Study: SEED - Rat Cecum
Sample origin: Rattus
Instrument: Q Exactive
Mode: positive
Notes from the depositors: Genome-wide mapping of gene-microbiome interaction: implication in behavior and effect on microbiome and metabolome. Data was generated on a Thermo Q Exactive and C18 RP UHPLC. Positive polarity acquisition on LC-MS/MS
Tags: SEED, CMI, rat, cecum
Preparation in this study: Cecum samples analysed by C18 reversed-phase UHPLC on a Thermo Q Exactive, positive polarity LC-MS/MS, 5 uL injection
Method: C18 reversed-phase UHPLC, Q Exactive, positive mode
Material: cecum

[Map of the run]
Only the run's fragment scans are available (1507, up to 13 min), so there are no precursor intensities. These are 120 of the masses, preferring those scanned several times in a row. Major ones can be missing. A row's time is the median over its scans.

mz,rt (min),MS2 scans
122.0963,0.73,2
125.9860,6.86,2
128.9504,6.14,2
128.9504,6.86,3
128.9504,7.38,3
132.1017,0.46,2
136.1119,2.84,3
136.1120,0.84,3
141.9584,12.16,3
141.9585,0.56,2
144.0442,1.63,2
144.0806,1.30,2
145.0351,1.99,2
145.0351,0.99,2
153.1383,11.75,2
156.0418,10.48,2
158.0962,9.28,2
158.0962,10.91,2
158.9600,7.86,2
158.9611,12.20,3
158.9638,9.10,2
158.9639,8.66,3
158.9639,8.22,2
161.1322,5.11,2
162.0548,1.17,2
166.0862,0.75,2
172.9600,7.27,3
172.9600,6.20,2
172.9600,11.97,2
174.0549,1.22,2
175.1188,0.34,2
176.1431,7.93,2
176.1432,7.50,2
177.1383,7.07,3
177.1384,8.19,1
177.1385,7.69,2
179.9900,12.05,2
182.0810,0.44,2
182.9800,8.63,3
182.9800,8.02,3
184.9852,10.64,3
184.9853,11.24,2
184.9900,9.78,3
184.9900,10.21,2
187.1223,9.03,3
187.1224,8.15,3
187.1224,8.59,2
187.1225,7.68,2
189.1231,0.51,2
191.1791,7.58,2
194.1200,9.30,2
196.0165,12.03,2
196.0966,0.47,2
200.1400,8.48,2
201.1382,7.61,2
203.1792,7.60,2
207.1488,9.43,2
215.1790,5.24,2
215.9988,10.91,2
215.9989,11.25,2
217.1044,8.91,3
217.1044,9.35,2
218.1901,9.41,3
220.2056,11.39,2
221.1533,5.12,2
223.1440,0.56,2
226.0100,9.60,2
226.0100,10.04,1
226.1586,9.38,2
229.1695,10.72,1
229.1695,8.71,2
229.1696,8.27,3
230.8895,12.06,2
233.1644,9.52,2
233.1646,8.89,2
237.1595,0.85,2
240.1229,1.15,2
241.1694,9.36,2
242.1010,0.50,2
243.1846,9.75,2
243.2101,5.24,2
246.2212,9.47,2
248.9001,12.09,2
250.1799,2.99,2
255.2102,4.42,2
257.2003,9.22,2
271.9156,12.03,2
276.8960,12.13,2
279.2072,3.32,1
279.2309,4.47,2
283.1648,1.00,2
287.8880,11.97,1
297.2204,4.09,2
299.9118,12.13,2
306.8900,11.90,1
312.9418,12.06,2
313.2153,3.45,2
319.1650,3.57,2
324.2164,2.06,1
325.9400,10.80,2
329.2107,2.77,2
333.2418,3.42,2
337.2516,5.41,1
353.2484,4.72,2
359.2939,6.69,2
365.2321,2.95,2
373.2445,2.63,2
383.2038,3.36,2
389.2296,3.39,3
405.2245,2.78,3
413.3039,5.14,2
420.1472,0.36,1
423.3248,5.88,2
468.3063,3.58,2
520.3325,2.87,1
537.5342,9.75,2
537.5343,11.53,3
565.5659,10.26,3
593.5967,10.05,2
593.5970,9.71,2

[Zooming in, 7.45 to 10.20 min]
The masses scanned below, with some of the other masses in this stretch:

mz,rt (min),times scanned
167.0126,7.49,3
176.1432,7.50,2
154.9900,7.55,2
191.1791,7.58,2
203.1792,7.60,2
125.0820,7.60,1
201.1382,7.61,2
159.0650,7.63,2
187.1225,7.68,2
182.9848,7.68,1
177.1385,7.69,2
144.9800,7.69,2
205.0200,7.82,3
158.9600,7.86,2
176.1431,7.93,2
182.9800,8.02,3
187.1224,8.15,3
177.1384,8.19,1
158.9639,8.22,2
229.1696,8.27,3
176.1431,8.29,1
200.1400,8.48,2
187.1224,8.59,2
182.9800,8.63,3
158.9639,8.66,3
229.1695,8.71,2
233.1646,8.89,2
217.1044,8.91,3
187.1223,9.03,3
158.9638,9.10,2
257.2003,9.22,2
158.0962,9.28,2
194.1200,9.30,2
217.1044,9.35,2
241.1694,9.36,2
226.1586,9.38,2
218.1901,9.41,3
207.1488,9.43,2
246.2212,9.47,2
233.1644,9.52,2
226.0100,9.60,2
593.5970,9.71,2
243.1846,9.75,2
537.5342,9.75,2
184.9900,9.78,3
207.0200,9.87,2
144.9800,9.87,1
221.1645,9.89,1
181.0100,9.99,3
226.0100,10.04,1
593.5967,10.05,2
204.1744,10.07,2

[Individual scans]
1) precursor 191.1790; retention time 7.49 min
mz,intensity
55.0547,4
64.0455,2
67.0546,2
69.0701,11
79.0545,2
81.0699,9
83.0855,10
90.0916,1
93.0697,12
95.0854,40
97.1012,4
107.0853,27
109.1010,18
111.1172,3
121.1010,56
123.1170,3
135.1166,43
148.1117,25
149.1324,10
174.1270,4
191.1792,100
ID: The ion is C14H23+. (p = 1.00).
Annotated peaks:
m/z 191.1792 C14H23+ precursor
m/z 149.1324 C11H17+ (loss of C3H6)
m/z 135.1166 C10H15+ (loss of C4H8)
m/z 123.1170 C9H15+ (loss of C5H8)
m/z 121.1010 C9H13+ (loss of C5H10)
m/z 111.1172 C8H15+ (loss of C6H8)
m/z 109.1010 C8H13+ (loss of C6H10)
m/z 107.0853 C8H11+ (loss of C6H12)
m/z 97.1012 C7H13+ (loss of C7H10)
m/z 95.0854 C7H11+ (loss of C7H12)
m/z 93.0697 C7H9+ (loss of C7H14)
m/z 83.0855 C6H11+
m/z 81.0699 C6H9+
m/z 79.0545 C6H7+
m/z 69.0701 C5H9+
m/z 55.0547 C4H7+

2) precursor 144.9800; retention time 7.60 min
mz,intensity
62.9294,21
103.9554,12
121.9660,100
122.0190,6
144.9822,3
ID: Likely inorganic or metal-containing ion. This scan alone may not settle the call. (p = 0.78)

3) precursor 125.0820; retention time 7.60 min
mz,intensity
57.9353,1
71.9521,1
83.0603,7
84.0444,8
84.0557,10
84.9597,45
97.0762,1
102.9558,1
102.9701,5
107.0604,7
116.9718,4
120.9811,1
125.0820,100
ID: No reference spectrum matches. Formula: undetermined. Fragments with one fitting formula: 84.0557 C3H6N3+, 84.0444 C4H6NO+, 83.0603 C4H7N2+.

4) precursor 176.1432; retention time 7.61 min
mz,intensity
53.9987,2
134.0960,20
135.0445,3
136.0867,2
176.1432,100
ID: The ion is C12H18N+. (p = 0.96).
Annotated peaks:
m/z 176.1432 C12H18N+ precursor
m/z 134.0960 C9H12N+ (loss of C3H6)

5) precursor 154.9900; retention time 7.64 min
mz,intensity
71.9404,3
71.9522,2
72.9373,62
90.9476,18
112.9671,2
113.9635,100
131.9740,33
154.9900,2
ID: Likely inorganic or metal-containing ion. (p = 0.80)

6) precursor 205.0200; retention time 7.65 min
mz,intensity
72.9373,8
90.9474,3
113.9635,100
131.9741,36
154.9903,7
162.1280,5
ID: Likely inorganic or metal-containing ion. (p = 0.80)

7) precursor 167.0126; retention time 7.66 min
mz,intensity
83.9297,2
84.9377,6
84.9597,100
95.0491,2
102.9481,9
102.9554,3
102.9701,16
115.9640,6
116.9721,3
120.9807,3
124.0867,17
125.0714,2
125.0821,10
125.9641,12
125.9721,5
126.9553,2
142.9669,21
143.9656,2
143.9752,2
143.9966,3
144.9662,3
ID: Likely inorganic or metal-containing ion. (p = 0.80)

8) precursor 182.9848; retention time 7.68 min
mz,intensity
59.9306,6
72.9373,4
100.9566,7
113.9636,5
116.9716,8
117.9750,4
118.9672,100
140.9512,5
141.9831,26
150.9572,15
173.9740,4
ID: Likely inorganic or metal-containing ion. (p = 0.80)

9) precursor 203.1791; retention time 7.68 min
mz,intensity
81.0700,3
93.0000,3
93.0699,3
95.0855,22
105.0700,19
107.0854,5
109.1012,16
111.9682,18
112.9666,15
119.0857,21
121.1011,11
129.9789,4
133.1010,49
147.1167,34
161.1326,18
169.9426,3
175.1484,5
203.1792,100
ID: The ion is C15H23+. (p = 1.00).
Annotated peaks:
m/z 203.1792 C15H23+ precursor
m/z 175.1484 C13H19+ (loss of C2H4)
m/z 161.1326 C12H17+ (loss of C3H6)
m/z 147.1167 C11H15+ (loss of C4H8)
m/z 133.1010 C10H13+ (loss of C5H10)
m/z 121.1011 C9H13+ (loss of C6H10)
m/z 119.0857 C9H11+ (loss of C6H12)
m/z 109.1012 C8H13+ (loss of C7H10)
m/z 107.0854 C8H11+ (loss of C7H12)
m/z 105.0700 C8H9+ (loss of C7H14)
m/z 95.0855 C7H11+
m/z 93.0699 C7H9+
m/z 81.0700 C6H9+

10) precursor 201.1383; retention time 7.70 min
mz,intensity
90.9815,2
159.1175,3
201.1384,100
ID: Likely formula C13H16N2 ([M+H]+, ion C13H17N2+). This scan alone may not settle the call. (p = 0.83).
Annotated peaks:
m/z 201.1384 C13H17N2+ precursor
m/z 159.1175 C12H15+ (loss of CH2N2)
Ranked candidates:
4-[(2S)-2-phenylbutyl]-4,5-dihydro-1,3-oxazol-2-amine, CCC(CC1COC(N)=N1)c1ccccc1 as [M+H-H2O]+ 0.11
2-(2-methylphenyl)piperidine-1-carbonitrile, Cc1ccccc1C1CCCCN1C#N as [M+H]+ 0.08
1,4,4-trimethyl-1,3-dihydroisoquinoline-2-carbonitrile, CC1c2ccccc2C(C)(C)CN1C#N as [M+H]+ 0.05
other 0.76

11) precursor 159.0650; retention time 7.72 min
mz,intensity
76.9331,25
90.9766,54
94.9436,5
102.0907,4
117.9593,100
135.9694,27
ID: Likely inorganic or metal-containing ion. (p = 0.80)

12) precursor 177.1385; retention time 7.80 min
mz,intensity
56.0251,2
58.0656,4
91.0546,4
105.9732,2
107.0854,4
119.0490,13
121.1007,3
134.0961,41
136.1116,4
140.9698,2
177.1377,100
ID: The ion is C11H17N2+. (p = 1.00).
Annotated peaks:
m/z 177.1377 C11H17N2+ precursor
m/z 136.1116 C9H14N+ (loss of C2H3N)
m/z 134.0961 C9H12N+ (loss of C2H5N)
m/z 121.1007 C9H13+ (loss of C2H4N2)
m/z 107.0854 C8H11+ (loss of C3H6N2)
m/z 91.0546 C7H7+ (loss of C4H10N2)
m/z 58.0656 C3H8N+
Ranked candidates for C11H16N2 [M+H]+:
1-methyl-3-phenylpiperazine, CN1CCNC(c2ccccc2)C1 0.15
1-(3-Methylphenyl)piperazine, Cc1cccc(N2CCNCC2)c1 0.10
1-(4-methylphenyl)piperazine, Cc1ccc(N2CCNCC2)cc1 0.03
other 0.72

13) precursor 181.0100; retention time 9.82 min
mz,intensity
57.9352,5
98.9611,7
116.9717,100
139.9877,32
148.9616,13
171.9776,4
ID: Likely inorganic or metal-containing ion. (p = 0.80)

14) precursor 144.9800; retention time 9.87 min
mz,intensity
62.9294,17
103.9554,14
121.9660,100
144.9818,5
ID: Likely inorganic or metal-containing ion. This scan alone may not settle the call. (p = 0.76)

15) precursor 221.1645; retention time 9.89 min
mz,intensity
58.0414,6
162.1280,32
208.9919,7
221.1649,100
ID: Likely formula C13H20N2O ([M+H]+, ion C13H21N2O+). (p = 0.81).
Annotated peaks:
m/z 221.1649 C13H21N2O+ precursor
m/z 162.1280 C11H16N+ (loss of C2H5NO)

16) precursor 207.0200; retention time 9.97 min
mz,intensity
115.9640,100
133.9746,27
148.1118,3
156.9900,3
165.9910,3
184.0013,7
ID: Likely inorganic or metal-containing ion. This scan alone may not settle the call. (p = 0.78)

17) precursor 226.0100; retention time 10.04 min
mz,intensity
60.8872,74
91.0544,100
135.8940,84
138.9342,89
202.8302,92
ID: Likely inorganic or metal-containing ion. (p = 0.65)

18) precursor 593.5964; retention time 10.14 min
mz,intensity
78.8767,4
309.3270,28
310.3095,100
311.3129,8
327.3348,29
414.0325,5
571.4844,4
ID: Likely CCCCCCCCCCCCCCCCCC(=O)NCCNC(=O)CCCCCCCCCCCCCCCCC or a close isomer (C38H76N2O2, [M+H]+). (p = 0.75). Class: Fatty Acyls.
Annotated peaks:
m/z 310.3095 C20H40NO+
m/z 309.3270 C20H41N2+

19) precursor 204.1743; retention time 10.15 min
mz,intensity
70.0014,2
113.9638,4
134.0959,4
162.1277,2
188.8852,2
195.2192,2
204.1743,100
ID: The ion is C14H22N+.

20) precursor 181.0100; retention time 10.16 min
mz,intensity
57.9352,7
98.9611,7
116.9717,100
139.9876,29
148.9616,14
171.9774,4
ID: Likely inorganic or metal-containing ion. (p = 0.80)

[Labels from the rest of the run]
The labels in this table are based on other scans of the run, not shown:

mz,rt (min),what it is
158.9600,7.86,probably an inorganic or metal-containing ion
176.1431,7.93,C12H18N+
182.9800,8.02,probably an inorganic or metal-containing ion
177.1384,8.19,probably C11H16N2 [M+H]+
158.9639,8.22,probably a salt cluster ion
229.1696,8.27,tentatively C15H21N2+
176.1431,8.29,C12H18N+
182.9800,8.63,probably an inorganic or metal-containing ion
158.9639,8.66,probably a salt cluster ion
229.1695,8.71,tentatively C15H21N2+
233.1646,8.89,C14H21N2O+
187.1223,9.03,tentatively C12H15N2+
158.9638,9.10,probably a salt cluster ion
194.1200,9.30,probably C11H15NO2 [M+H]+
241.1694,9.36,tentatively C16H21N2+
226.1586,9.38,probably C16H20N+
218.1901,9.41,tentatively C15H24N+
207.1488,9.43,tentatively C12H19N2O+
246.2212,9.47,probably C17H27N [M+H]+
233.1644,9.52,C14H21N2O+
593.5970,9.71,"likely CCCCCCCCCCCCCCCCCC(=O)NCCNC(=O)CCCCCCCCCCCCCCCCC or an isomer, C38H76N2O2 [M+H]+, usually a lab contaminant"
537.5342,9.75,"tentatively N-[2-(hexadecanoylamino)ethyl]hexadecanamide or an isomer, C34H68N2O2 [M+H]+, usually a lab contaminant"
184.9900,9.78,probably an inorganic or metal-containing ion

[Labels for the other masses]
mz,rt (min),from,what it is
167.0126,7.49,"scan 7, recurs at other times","probably an inorganic or metal-containing ion (perhaps background, or a peak's tail)"
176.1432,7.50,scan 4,C12H18N+
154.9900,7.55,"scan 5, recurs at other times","probably an inorganic or metal-containing ion (perhaps background, or a peak's tail)"
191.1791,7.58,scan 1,C14H23+
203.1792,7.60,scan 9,C15H23+
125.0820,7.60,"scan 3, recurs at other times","not assigned (perhaps background, or a peak's tail)"
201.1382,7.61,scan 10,probably C13H16N2 [M+H]+
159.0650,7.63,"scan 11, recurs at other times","probably an inorganic or metal-containing ion (perhaps background, or a peak's tail)"
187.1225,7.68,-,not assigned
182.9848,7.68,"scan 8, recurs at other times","probably an inorganic or metal-containing ion (perhaps background, or a peak's tail)"
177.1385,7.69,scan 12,C11H17N2+
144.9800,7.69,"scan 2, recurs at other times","probably an inorganic or metal-containing ion (perhaps background, or a peak's tail)"
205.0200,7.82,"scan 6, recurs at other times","probably an inorganic or metal-containing ion (perhaps background, or a peak's tail)"
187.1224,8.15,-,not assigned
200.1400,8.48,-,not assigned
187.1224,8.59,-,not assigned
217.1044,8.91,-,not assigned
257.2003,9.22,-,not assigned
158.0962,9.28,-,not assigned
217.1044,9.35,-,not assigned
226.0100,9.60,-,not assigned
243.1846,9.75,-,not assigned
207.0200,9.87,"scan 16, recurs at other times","probably an inorganic or metal-containing ion (perhaps background, or a peak's tail)"
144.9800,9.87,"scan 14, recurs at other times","probably an inorganic or metal-containing ion (perhaps background, or a peak's tail)"
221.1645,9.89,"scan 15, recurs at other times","probably C13H20N2O [M+H]+ (perhaps background, or a peak's tail)"
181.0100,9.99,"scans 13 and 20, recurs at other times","probably an inorganic or metal-containing ion (perhaps background, or a peak's tail)"
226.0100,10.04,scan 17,probably an inorganic or metal-containing ion
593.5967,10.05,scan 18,"likely CCCCCCCCCCCCCCCCCC(=O)NCCNC(=O)CCCCCCCCCCCCCCCCC or an isomer, C38H76N2O2 [M+H]+, usually a lab contaminant"
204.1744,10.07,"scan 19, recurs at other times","probably C14H22N+ (perhaps background, or a peak's tail)"